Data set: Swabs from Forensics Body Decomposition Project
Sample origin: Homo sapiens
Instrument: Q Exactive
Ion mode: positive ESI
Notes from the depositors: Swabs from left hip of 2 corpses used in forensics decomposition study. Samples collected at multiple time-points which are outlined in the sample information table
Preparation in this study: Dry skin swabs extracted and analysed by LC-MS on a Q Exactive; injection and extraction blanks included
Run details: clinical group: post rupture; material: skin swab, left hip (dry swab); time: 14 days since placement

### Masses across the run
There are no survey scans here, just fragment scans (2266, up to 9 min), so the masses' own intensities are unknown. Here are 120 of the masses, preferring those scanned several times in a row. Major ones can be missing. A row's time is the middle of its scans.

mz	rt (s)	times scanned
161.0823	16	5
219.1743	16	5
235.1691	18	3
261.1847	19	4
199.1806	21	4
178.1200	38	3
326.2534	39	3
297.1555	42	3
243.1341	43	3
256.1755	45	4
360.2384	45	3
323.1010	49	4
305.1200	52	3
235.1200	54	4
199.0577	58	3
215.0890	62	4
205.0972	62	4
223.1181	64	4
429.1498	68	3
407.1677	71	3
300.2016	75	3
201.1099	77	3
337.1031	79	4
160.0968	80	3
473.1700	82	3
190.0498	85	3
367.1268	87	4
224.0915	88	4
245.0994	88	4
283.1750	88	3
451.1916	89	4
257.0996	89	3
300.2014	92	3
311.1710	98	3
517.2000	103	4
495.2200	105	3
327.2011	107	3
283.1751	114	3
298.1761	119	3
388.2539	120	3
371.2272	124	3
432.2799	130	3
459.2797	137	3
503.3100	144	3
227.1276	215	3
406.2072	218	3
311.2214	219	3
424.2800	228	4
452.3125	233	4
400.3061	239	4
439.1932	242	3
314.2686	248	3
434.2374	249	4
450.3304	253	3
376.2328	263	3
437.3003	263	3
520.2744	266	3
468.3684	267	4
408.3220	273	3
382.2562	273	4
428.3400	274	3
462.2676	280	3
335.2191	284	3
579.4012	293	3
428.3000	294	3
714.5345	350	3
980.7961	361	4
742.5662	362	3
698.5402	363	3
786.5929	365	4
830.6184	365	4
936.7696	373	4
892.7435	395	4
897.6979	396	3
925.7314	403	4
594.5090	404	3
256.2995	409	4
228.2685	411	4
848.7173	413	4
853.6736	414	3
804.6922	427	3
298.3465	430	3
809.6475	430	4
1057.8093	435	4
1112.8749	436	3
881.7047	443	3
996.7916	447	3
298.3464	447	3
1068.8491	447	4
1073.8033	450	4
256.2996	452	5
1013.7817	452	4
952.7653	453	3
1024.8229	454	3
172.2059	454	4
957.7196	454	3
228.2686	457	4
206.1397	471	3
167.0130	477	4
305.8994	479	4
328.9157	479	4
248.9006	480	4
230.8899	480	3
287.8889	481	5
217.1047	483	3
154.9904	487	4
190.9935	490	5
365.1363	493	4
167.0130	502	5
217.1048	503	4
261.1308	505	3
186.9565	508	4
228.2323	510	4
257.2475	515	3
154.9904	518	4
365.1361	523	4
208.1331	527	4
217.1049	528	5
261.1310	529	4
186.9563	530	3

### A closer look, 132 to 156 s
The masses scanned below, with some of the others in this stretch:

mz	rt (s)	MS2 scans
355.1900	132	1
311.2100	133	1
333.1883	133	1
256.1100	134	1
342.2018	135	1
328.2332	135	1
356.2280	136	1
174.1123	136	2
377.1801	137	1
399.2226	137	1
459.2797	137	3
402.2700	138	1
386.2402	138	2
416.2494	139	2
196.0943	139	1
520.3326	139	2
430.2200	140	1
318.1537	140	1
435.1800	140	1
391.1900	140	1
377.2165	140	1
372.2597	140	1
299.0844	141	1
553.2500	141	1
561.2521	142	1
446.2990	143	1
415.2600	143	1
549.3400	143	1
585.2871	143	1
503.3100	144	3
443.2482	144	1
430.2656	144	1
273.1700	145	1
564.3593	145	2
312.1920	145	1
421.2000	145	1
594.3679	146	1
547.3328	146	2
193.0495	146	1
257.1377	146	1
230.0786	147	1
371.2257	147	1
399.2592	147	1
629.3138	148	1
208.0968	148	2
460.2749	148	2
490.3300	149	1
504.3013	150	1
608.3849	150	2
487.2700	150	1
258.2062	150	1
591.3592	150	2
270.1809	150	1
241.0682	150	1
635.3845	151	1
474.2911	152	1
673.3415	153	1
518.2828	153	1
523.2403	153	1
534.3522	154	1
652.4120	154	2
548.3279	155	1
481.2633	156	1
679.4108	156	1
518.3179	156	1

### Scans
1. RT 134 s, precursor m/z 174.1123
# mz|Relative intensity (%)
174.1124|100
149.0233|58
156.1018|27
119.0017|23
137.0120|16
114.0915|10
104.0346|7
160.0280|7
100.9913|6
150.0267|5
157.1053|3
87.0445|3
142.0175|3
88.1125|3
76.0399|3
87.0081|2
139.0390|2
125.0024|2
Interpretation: C8H16NO3+; most likely C8H15NO3 as [M+H]+. No structure assigned.

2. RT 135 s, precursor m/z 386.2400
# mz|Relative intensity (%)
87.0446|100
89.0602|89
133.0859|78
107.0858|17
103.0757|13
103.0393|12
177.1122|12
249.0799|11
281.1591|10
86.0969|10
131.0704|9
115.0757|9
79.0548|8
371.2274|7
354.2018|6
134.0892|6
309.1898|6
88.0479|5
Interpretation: C16H36NO9+; most likely C16H32O9 as [M+NH4]+. No structure assigned. A better scan would help confirm this.
Fragment ions: m/z 309.1898 C14H29O7+ (loss of C2H7NO2); m/z 281.1591 C12H25O7+ (loss of C4H11NO2); m/z 177.1122 C8H17O4+; m/z 131.0704 C6H11O3+; m/z 115.0757 C6H11O2+; m/z 107.0858 C8H11+; m/z 103.0757 C5H11O2+; m/z 103.0393 C4H7O3+; m/z 89.0602 C4H9O2+; m/z 87.0446 C4H7O2+; m/z 79.0548 C6H7+

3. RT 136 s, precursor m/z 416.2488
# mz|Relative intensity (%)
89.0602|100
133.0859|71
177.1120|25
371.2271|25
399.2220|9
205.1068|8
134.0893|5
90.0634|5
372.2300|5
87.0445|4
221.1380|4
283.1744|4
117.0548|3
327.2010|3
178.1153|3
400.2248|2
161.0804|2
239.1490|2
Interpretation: C17H38NO10+; most likely C17H34O10 as [M+NH4]+. No structure assigned.
Chance of each structure for C17H34O10 [M+NH4]+: O=COCCOCCOCCOCCOCCOCCOCCOCCO (in silico) 0.20; none of these 0.80
Fragment ions: m/z 399.2220 C17H35O10+ (loss of NH3); m/z 371.2271 C16H35O9+ (loss of CH3NO); m/z 205.1068 C9H17O5+; m/z 177.1120 C8H17O4+; m/z 89.0602 C4H9O2+; m/z 87.0445 C4H7O2+

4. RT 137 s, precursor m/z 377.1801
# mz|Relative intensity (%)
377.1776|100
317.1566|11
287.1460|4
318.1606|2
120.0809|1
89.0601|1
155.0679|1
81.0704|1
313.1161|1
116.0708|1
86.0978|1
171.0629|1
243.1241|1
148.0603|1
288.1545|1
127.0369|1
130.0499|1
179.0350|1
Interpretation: Small ions: 130.0499 C5H8NO3+, 120.0809 C8H10N+, 116.0708 C5H10NO2+, 89.0601 C4H9O2+, 81.0704 C6H9+.

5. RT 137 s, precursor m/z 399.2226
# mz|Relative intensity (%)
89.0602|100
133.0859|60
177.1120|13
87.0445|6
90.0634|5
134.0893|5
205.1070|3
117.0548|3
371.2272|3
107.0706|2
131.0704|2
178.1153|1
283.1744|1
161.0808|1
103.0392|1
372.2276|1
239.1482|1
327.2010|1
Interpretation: Elutes with scan 3, and together they fit one molecule, C17H34O10, as [M+NH4]+ there and [M+H]+ here. The ion is then C17H35O10+.
Chance of each structure for C17H34O10 [M+H]+: O=COCCOCCOCCOCCOCCOCCOCCOCCO (in silico) 0.18; O=C(O)CCOCCOCCOCCOCCOCCOCCOCCO 0.09; none of these 0.73
Fragment ions: m/z 177.1120 C8H17O4+; m/z 89.0602 C4H9O2+; m/z 87.0445 C4H7O2+

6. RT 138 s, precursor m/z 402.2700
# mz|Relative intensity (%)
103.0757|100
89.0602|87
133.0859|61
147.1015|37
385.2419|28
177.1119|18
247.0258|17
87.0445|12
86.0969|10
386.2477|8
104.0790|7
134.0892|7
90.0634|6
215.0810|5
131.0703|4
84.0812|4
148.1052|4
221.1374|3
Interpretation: [M+NH4]+ of C17H36O9, probably COCCOCCOCCOCCOCCOCCOCCOCCO.
Chance of each structure for C17H36O9 [M+NH4]+: COCCOCCOCCOCCOCCOCCOCCOCCO 0.76; none of these 0.24
Fragment ions: m/z 385.2419 C17H37O9+ (loss of NH3); m/z 177.1119 C8H17O4+; m/z 147.1015 C7H15O3+; m/z 131.0703 C6H11O3+; m/z 103.0757 C5H11O2+; m/z 89.0602 C4H9O2+; m/z 87.0445 C4H7O2+

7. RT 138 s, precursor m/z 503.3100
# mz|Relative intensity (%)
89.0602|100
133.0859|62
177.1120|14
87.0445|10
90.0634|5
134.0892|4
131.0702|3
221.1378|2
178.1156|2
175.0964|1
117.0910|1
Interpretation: Small ions: 89.0602 C4H9O2+, 87.0445 C4H7O2+. Possible markers: 89.0602 (polyethylene glycol unit). Formula candidates: C28H43N2O6+, score 0.23.

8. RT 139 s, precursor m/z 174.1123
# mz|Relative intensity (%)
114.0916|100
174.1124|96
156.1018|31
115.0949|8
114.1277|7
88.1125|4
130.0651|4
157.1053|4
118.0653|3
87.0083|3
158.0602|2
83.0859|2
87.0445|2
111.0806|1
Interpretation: C8H16NO3+; most likely C8H15NO3 as [M+H]+. No structure assigned.
Chance of each structure for C8H15NO3 [M+H]+: 3-(3-methylbutylamino)-3-oxopropanoic acid, CC(C)CCNC(=O)CC(=O)O 0.12; 3-oxo-3-(pentylamino)propanoic acid, CCCCCNC(=O)CC(=O)O 0.05; none of these 0.83
Fragment ions: m/z 174.1124 C8H16NO3+ (precursor); m/z 156.1018 C8H14NO2+ (loss of H2O); m/z 114.0916 C6H12NO+ (loss of C2H4O2)

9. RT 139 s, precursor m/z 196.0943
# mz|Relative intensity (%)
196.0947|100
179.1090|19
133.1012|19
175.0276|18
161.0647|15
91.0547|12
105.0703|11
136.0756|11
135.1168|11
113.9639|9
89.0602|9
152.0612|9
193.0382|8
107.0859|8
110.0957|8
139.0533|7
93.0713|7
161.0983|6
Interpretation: Comes out with scan 1, and together they fit one molecule, C8H15NO3, as [M+H]+ there and [M+Na]+ here. The ion is then C8H15NNaO3+.

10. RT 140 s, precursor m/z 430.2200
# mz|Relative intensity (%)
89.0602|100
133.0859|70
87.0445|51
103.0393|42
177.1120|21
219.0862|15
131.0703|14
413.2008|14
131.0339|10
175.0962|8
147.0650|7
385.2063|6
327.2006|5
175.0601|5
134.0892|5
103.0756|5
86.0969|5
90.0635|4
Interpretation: Small ions: 103.0393 C4H7O3+, 89.0602 C4H9O2+, 87.0445 C4H7O2+. Possible markers: 89.0602 (polyethylene glycol unit). Formula candidates: C24H32NO6+, score 0.10.

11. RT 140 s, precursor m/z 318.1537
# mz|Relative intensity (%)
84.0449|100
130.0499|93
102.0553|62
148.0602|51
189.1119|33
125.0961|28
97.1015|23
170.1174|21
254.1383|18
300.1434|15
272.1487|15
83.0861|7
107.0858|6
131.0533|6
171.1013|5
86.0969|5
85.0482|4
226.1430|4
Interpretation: C14H24NO7+; most likely C14H23NO7 as [M+H]+. No structure assigned.
Chance of each structure for C14H23NO7 [M+H]+: O=C(O)CCCCCCCC(=O)NC(CCC(=O)O)C(=O)O (in silico) 0.22; none of these 0.78
Fragment ions: m/z 300.1434 C14H22NO6+ (loss of H2O); m/z 272.1487 C13H22NO5+ (loss of CH2O2); m/z 254.1383 C13H20NO4+ (loss of CH2O2 + H2O); m/z 226.1430 C12H20NO3+ (loss of C2H4O4); m/z 189.1119 C9H17O4+ (loss of C5H7NO3); m/z 171.1013 C9H15O3+ (loss of C5H9NO4); m/z 170.1174 C9H16NO2+ (loss of C5H8O5); m/z 148.0602 C5H10NO4+ (loss of C9H14O3); m/z 130.0499 C5H8NO3+ (loss of C9H16O4); m/z 125.0961 C8H13O+ (loss of C6H11NO6); m/z 107.0858 C8H11+; m/z 102.0553 C4H8NO2+; m/z 97.1015 C7H13+; m/z 86.0969 C5H12N+; m/z 84.0449 C4H6NO+; m/z 83.0861 C6H11+

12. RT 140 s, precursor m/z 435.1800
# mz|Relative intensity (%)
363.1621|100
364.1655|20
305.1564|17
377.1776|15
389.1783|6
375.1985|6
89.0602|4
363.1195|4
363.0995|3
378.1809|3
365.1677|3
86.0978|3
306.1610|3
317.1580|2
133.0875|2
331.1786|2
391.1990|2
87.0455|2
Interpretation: No confident match or formula.

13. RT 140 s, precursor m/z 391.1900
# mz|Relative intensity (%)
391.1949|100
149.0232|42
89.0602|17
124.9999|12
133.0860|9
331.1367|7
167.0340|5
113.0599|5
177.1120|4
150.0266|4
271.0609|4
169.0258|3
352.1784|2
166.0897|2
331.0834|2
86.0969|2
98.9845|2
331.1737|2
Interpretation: Small ions: 89.0602 C4H9O2+, 86.0969 C5H12N+. Possible markers: 89.0602 (polyethylene glycol unit).

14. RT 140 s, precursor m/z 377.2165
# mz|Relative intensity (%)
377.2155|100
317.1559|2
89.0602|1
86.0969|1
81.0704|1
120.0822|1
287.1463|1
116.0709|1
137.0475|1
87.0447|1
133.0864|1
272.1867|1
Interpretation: Tentative composition C17H30N4NaO4+. Another ion of the same compound would help confirm this.
Fragment ions: m/z 377.2155 C17H30N4NaO4+ (precursor); m/z 272.1867 C14H26NO4+ (loss of C3H4N3Na); m/z 137.0475 C7H7NO2+•; m/z 116.0709 C5H10NO2+; m/z 87.0447 C4H7O2+; m/z 86.0969 C5H12N+; m/z 81.0704 C6H9+

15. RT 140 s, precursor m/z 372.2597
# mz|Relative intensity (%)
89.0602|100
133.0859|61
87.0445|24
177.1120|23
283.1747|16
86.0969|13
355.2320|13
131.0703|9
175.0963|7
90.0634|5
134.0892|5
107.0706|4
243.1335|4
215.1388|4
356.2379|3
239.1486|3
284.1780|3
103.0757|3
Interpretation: C16H38NO8+; most likely C16H34O8 as [M+NH4]+. No structure assigned. Class: Organooxygen compounds.
Fragment ions: m/z 355.2320 C16H35O8+ (loss of NH3); m/z 283.1747 C12H27O7+ (loss of C4H11NO); m/z 177.1120 C8H17O4+; m/z 175.0963 C8H15O4+; m/z 131.0703 C6H11O3+; m/z 107.0706 C4H11O3+; m/z 89.0602 C4H9O2+; m/z 87.0445 C4H7O2+

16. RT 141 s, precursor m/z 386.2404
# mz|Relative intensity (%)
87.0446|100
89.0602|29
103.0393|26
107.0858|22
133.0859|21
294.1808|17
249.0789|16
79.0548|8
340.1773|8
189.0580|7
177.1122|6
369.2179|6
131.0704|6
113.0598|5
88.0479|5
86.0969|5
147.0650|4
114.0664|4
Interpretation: C16H36NO9+; most likely C16H32O9 as [M+NH4]+. No structure assigned. A better scan would help confirm this.
Fragment ions: m/z 177.1122 C8H17O4+; m/z 147.0650 C6H11O4+; m/z 131.0704 C6H11O3+; m/z 113.0598 C6H9O2+; m/z 107.0858 C8H11+; m/z 103.0393 C4H7O3+; m/z 89.0602 C4H9O2+; m/z 87.0446 C4H7O2+; m/z 79.0548 C6H7+

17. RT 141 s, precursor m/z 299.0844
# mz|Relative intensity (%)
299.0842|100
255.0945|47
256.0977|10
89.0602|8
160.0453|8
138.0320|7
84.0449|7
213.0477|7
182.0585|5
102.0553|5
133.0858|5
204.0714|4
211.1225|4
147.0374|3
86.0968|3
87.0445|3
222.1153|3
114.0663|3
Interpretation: Mass differences fit CO2 to 255.0945. Small ions: 102.0553 C4H8NO2+, 89.0602 C4H9O2+, 87.0445 C4H7O2+, 86.0968 C5H12N+, 84.0449 C4H6NO+. Possible markers: 89.0602 (polyethylene glycol unit), 84.0449 (glutamate or glutamine fragment). Formula candidates: C10H16N2NaO7+, score 0.16.

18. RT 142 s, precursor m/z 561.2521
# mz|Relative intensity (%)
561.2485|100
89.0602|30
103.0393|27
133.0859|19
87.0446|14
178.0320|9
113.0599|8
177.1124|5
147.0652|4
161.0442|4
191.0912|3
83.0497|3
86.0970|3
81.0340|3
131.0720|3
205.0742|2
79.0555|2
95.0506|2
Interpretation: Small ions: 103.0393 C4H7O3+, 89.0602 C4H9O2+, 87.0446 C4H7O2+, 86.0970 C5H12N+, 83.0497 C5H7O+, 81.0340 C5H5O+. Possible markers: 89.0602 (polyethylene glycol unit).

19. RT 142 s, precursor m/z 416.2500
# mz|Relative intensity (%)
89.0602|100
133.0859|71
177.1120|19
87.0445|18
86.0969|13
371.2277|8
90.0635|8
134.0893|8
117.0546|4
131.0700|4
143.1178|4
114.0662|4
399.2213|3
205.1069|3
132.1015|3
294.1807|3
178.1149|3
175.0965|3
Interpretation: C17H38NO10+; most likely C17H34O10 as [M+NH4]+. No structure assigned.
Chance of each structure for C17H34O10 [M+NH4]+: O=COCCOCCOCCOCCOCCOCCOCCOCCO (in silico) 0.20; none of these 0.80
Fragment ions: m/z 371.2277 C16H35O9+ (loss of CH3NO); m/z 177.1120 C8H17O4+; m/z 131.0700 C6H11O3+; m/z 117.0546 C5H9O3+; m/z 89.0602 C4H9O2+; m/z 87.0445 C4H7O2+

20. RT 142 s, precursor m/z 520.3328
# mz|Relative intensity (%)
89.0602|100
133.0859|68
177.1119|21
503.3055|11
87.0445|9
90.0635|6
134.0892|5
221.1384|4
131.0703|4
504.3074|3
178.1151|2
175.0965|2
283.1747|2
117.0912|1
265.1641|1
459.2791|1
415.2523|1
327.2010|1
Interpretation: C22H46O12, seen as [M+NH4]+. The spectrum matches undecaethylene glycol, OCCOCCOCCOCCOCCOCCOCCOCCOCCOCCOCCO (MSI level 2).
Fragment ions: m/z 503.3055 C22H47O12+ (loss of NH3); m/z 221.1384 C10H21O5+; m/z 177.1119 C8H17O4+; m/z 175.0965 C8H15O4+; m/z 131.0703 C6H11O3+; m/z 89.0602 C4H9O2+; m/z 87.0445 C4H7O2+

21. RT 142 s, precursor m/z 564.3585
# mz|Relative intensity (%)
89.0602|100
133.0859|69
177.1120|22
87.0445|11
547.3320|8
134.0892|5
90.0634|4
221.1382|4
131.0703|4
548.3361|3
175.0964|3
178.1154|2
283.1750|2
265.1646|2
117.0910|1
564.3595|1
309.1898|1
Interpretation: dodecaethylene glycol, C24H50O13, [M+NH4]+, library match (level 2). SMILES OCCOCCOCCOCCOCCOCCOCCOCCOCCOCCOCCOCCO.
Fragment ions: m/z 564.3595 C24H54NO13+ (precursor); m/z 547.3320 C24H51O13+ (loss of NH3); m/z 309.1898 C14H29O7+; m/z 265.1646 C12H25O6+; m/z 221.1382 C10H21O5+; m/z 177.1120 C8H17O4+; m/z 175.0964 C8H15O4+; m/z 131.0703 C6H11O3+; m/z 117.0910 C6H13O2+; m/z 89.0602 C4H9O2+; m/z 87.0445 C4H7O2+

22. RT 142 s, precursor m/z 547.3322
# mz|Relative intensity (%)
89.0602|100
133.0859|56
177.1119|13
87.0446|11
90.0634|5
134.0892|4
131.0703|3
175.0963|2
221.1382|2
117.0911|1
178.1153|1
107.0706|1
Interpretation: Elutes with scan 21, and the two masses fit one molecule, C24H50O13, as [M+NH4]+ there and [M+H]+ here. [M+H]+ of C24H50O13, probably dodecaethylene glycol, OCCOCCOCCOCCOCCOCCOCCOCCOCCOCCOCCOCCO.
Chance of each structure for C24H50O13 [M+H]+: dodecaethylene glycol, OCCOCCOCCOCCOCCOCCOCCOCCOCCOCCOCCOCCO 0.84; none of these 0.16
Fragment ions: m/z 177.1119 C8H17O4+; m/z 89.0602 C4H9O2+; m/z 87.0446 C4H7O2+

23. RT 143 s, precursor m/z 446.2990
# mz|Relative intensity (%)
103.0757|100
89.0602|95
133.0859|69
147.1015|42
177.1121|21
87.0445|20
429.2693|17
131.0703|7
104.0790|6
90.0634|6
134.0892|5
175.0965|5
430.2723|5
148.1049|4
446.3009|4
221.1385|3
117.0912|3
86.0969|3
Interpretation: C19H44NO10+; most likely C19H40O10 as [M+NH4]+. No structure assigned. Class: Organooxygen compounds.
Chance of each structure for C19H40O10 [M+NH4]+: nonaethylene glycol monomethyl ether, COCCOCCOCCOCCOCCOCCOCCOCCOCCO 0.50; none of these 0.50
Fragment ions: m/z 446.3009 C19H44NO10+ (precursor); m/z 429.2693 C19H41O10+ (loss of NH3); m/z 177.1121 C8H17O4+; m/z 175.0965 C8H15O4+; m/z 147.1015 C7H15O3+; m/z 131.0703 C6H11O3+; m/z 103.0757 C5H11O2+; m/z 89.0602 C4H9O2+; m/z 87.0445 C4H7O2+

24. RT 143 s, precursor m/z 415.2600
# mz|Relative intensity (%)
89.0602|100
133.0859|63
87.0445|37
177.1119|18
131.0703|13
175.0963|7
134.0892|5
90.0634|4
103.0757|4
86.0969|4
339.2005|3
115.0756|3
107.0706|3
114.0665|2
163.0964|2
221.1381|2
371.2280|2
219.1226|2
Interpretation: Small ions: 89.0602 C4H9O2+, 87.0445 C4H7O2+. Possible markers: 89.0602 (polyethylene glycol unit). Formula candidates: C22H40O5P+, score 0.64. If right, neutral C22H39O5P, [M+H]+.

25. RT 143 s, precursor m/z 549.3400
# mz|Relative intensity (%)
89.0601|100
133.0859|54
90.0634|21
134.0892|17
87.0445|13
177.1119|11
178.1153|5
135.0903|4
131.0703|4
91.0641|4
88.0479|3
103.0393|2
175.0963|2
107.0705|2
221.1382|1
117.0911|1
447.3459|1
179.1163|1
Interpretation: Small ions: 89.0601 C4H9O2+, 87.0445 C4H7O2+. Possible markers: 89.0601 (polyethylene glycol unit). Formula candidates: C31H49O8+, score 0.25.

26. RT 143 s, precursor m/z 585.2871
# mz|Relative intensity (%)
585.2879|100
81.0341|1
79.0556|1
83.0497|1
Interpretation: Elutes with scan 21, and together they fit one molecule, C24H50O13, as [M+NH4]+ there and [M+K]+ here. [M+K]+ of C24H50O13, probably dodecaethylene glycol, OCCOCCOCCOCCOCCOCCOCCOCCOCCOCCOCCOCCO. Another ion of the same compound would help confirm this.
Fragment ions: m/z 585.2879 C24H50KO13+ (precursor); m/z 83.0497 C5H7O+; m/z 81.0341 C5H5O+

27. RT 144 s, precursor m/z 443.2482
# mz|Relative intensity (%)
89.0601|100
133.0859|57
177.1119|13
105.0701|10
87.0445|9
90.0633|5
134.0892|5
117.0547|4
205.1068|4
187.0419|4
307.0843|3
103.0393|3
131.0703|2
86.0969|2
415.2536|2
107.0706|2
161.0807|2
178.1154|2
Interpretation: C19H39O11+; most likely C19H38O11 as [M+H]+. No structure assigned.
Chance of each structure for C19H38O11 [M+H]+: O=C(O)CCOCCOCCOCCOCCOCCOCCOCCOCCO 0.17; O=COCCOCCOCCOCCOCCOCCOCCOCCOCCO (in silico) 0.14; COC(=O)COCCOCCOCCOCCOCCOCCOCCOCCO 0.03; none of these 0.66
Fragment ions: m/z 177.1119 C8H17O4+; m/z 105.0701 C8H9+; m/z 89.0601 C4H9O2+; m/z 87.0445 C4H7O2+

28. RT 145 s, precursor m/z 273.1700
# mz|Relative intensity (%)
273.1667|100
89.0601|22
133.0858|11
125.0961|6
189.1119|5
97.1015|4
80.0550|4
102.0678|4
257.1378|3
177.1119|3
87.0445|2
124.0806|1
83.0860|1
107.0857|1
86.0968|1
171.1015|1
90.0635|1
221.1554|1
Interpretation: Formula candidates: C14H25O5+, score 0.64. If right, neutral C14H24O5, [M+H]+. If C14H25O5+: fragments: 257.1378 C13H21O5+, 189.1119 C9H17O4+, 177.1119 C8H17O4+, 171.1015 C9H15O3+, 125.0961 C8H13O+, 107.0857 C8H11+, 97.1015 C7H13+, 89.0601 C4H9O2+, 87.0445 C4H7O2+, 83.0860 C6H11+.

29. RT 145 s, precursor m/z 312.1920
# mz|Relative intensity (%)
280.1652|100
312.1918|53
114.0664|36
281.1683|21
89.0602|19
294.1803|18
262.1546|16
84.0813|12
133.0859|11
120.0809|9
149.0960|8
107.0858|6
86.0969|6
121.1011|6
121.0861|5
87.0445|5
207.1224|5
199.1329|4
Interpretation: Tentative composition C15H26N3O4+.
Fragment ions: m/z 312.1918 C15H26N3O4+ (precursor); m/z 294.1803 C15H24N3O3+ (loss of H2O); m/z 280.1652 C14H22N3O3+ (loss of CH4O); m/z 262.1546 C14H20N3O2+; m/z 199.1329 C11H19O3+ (loss of C4H7N3O); m/z 149.0960 C10H13O+ (loss of C5H13N3O3); m/z 121.1011 C9H13+ (loss of C6H13N3O4); m/z 121.0861 C5H13O3+ (loss of C10H13N3O); m/z 120.0809 C8H10N+ (loss of C7H16N2O4); m/z 114.0664 C4H8N3O+ (loss of C11H18O3); m/z 107.0858 C8H11+; m/z 87.0445 C4H7O2+; m/z 86.0969 C5H12N+; m/z 84.0813 C5H10N+

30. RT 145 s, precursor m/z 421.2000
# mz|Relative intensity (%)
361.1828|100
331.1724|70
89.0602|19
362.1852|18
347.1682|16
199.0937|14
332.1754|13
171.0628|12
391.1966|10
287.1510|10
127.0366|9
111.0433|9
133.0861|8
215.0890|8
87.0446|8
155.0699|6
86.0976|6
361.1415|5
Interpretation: Small ions: 89.0602 C4H9O2+, 87.0446 C4H7O2+. Possible markers: 89.0602 (polyethylene glycol unit).

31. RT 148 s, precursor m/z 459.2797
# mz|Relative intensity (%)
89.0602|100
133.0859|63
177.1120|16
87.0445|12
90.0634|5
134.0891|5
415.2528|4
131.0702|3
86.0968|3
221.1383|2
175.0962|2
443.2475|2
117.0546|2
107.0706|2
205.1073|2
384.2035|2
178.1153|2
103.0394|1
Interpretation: Formula C20H42O11, ion [M+H]+. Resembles decaethylene glycol (OCCOCCOCCOCCOCCOCCOCCOCCOCCOCCO) but not peak for peak; possibly an isomer.
Fragment ions: m/z 415.2528 C18H39O10+ (loss of C2H4O); m/z 221.1383 C10H21O5+; m/z 177.1120 C8H17O4+; m/z 175.0962 C8H15O4+; m/z 131.0702 C6H11O3+; m/z 107.0706 C4H11O3+; m/z 89.0602 C4H9O2+; m/z 87.0445 C4H7O2+

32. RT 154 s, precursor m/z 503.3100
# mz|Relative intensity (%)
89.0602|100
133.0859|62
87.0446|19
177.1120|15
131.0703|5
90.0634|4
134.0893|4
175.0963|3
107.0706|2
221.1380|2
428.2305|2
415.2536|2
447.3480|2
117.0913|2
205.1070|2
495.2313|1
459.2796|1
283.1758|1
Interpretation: This mass peaks at the same time as that of scan 20, and together they fit one molecule, C22H46O12, as [M+NH4]+ there and [M+H]+ here. Without that clue: Small ions: 89.0602 C4H9O2+, 87.0446 C4H7O2+. Possible markers: 89.0602 (polyethylene glycol unit). Formula candidates: C28H43N2O6+, score 0.13.

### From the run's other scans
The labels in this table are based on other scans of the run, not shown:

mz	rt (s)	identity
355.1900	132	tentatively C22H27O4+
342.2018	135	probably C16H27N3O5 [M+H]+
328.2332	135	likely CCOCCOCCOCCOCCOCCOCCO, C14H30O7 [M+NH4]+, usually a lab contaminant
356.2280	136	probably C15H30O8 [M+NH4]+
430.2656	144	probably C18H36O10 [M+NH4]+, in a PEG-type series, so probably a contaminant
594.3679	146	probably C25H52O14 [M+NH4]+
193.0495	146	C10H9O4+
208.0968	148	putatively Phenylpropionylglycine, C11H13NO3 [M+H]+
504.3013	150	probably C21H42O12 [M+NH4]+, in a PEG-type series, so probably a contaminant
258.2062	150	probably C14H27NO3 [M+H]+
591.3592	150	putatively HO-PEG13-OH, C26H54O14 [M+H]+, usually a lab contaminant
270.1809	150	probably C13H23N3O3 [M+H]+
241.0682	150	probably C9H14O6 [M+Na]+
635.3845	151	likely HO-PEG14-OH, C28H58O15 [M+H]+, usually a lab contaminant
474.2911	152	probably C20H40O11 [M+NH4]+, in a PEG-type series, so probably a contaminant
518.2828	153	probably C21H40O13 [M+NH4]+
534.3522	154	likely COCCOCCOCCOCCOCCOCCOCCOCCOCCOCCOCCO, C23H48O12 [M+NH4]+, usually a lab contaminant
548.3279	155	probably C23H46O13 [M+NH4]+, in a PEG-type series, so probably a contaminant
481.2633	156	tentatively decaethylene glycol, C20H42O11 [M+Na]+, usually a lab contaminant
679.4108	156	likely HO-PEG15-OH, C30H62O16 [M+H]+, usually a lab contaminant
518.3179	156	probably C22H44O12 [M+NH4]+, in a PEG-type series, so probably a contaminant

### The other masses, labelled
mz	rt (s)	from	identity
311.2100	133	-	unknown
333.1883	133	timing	probably [M+Na]+ of the molecule that gives 328.2332 (likely CCOCCOCCOCCOCCOCCOCCO), usually a lab contaminant
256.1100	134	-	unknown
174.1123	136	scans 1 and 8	probably C8H15NO3 [M+H]+
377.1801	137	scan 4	unknown
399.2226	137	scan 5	probably C17H34O10 [M+H]+
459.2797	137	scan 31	tentatively decaethylene glycol or an isomer, C20H42O11 [M+H]+, usually a lab contaminant
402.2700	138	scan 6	likely COCCOCCOCCOCCOCCOCCOCCOCCO, C17H36O9 [M+NH4]+, usually a lab contaminant
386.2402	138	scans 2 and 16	probably C16H32O9 [M+NH4]+, in a PEG-type series, so probably a contaminant
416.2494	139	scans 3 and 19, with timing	probably [M+NH4]+ of the molecule that gives 399.2226 (C17H34O10)
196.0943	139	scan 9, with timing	probably [M+Na]+ of the molecule that gives 174.1123 (C8H15NO3)
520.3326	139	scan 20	putatively undecaethylene glycol, C22H46O12 [M+NH4]+, usually a lab contaminant
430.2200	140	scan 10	unknown
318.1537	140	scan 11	probably C14H23NO7 [M+H]+
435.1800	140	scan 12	unknown
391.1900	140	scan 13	unknown
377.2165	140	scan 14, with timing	tentatively C17H30N4NaO4+, though it may just be [M+Na]+ of the molecule that gives 372.2597 (C16H34O8)
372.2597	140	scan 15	probably C16H34O8 [M+NH4]+
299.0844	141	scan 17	unknown
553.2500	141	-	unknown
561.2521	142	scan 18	unknown
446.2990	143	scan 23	probably C19H40O10 [M+NH4]+
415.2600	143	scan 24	unknown
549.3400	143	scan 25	unknown
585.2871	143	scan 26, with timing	probably [M+K]+ of the molecule that gives 547.3328 (likely dodecaethylene glycol), usually a lab contaminant
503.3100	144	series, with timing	probably [M+H]+ of the molecule that gives 520.3326 (putatively undecaethylene glycol), usually a lab contaminant
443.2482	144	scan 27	probably C19H38O11 [M+H]+
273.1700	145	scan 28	unknown
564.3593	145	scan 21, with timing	probably [M+NH4]+ of the molecule that gives 547.3328 (likely dodecaethylene glycol), usually a lab contaminant
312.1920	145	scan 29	tentatively C15H26N3O4+
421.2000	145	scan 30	unknown
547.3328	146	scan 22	likely dodecaethylene glycol, C24H50O13 [M+H]+, usually a lab contaminant
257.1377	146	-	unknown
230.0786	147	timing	probably [M+Na]+ of the molecule that gives 208.0968 (putatively Phenylpropionylglycine)
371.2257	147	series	probably an ethoxylated polymer, one of a series 44.026 Da apart in neutral mass
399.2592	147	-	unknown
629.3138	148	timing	probably [M+K]+ of the molecule that gives 591.3592 (putatively HO-PEG13-OH), usually a lab contaminant
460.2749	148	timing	probably [M+NH4]+ of the molecule that gives 443.2482 (C19H38O11)
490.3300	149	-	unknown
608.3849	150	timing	probably [M+NH4]+ of the molecule that gives 591.3592 (putatively HO-PEG13-OH), usually a lab contaminant
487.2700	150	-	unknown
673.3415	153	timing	probably [M+K]+ of the molecule that gives 635.3845 (likely HO-PEG14-OH), usually a lab contaminant
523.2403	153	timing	probably [M+Na]+ of the molecule that gives 518.2828 (C21H40O13)
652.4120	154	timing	probably [M+NH4]+ of the molecule that gives 635.3845 (likely HO-PEG14-OH), usually a lab contaminant

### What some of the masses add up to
- At 135 s, 2 masses probably come from one molecule, likely CCOCCOCCOCCOCCOCCOCCO (C14H30O7), usually a lab contaminant: 328.2332 [M+NH4]+ and 333.1883 [M+Na]+.
- At 136 s, 2 masses probably come from one molecule, C8H15NO3: 174.1123 [M+H]+ and 196.0943 [M+Na]+.
- At 137 s, 2 masses probably come from one molecule, C17H34O10: 399.2226 [M+H]+ and 416.2494 [M+NH4]+.
- At 139 s, 2 masses probably come from one molecule, putatively undecaethylene glycol (C22H46O12), usually a lab contaminant: 520.3326 [M+NH4]+ and 503.3100 [M+H]+.
- At 144 s, 2 masses probably come from one molecule, C19H38O11: 443.2482 [M+H]+ and 460.2749 [M+NH4]+.
- At 146 s, 3 masses probably come from one molecule, likely dodecaethylene glycol (C24H50O13), usually a lab contaminant: 547.3328 [M+H]+, 564.3593 [M+NH4]+ and 585.2871 [M+K]+.
- At 148 s, 2 masses probably come from one molecule, putatively Phenylpropionylglycine (C11H13NO3): 208.0968 [M+H]+ and 230.0786 [M+Na]+.
- At 150 s, 3 masses probably come from one molecule, putatively HO-PEG13-OH (C26H54O14), usually a lab contaminant: 591.3592 [M+H]+, 608.3849 [M+NH4]+ and 629.3138 [M+K]+.
- At 151 s, 3 masses probably come from one molecule, likely HO-PEG14-OH (C28H58O15), usually a lab contaminant: 635.3845 [M+H]+, 652.4120 [M+NH4]+ and 673.3415 [M+K]+.
- At 153 s, 2 masses probably come from one molecule, C21H40O13: 518.2828 [M+NH4]+ and 523.2403 [M+Na]+.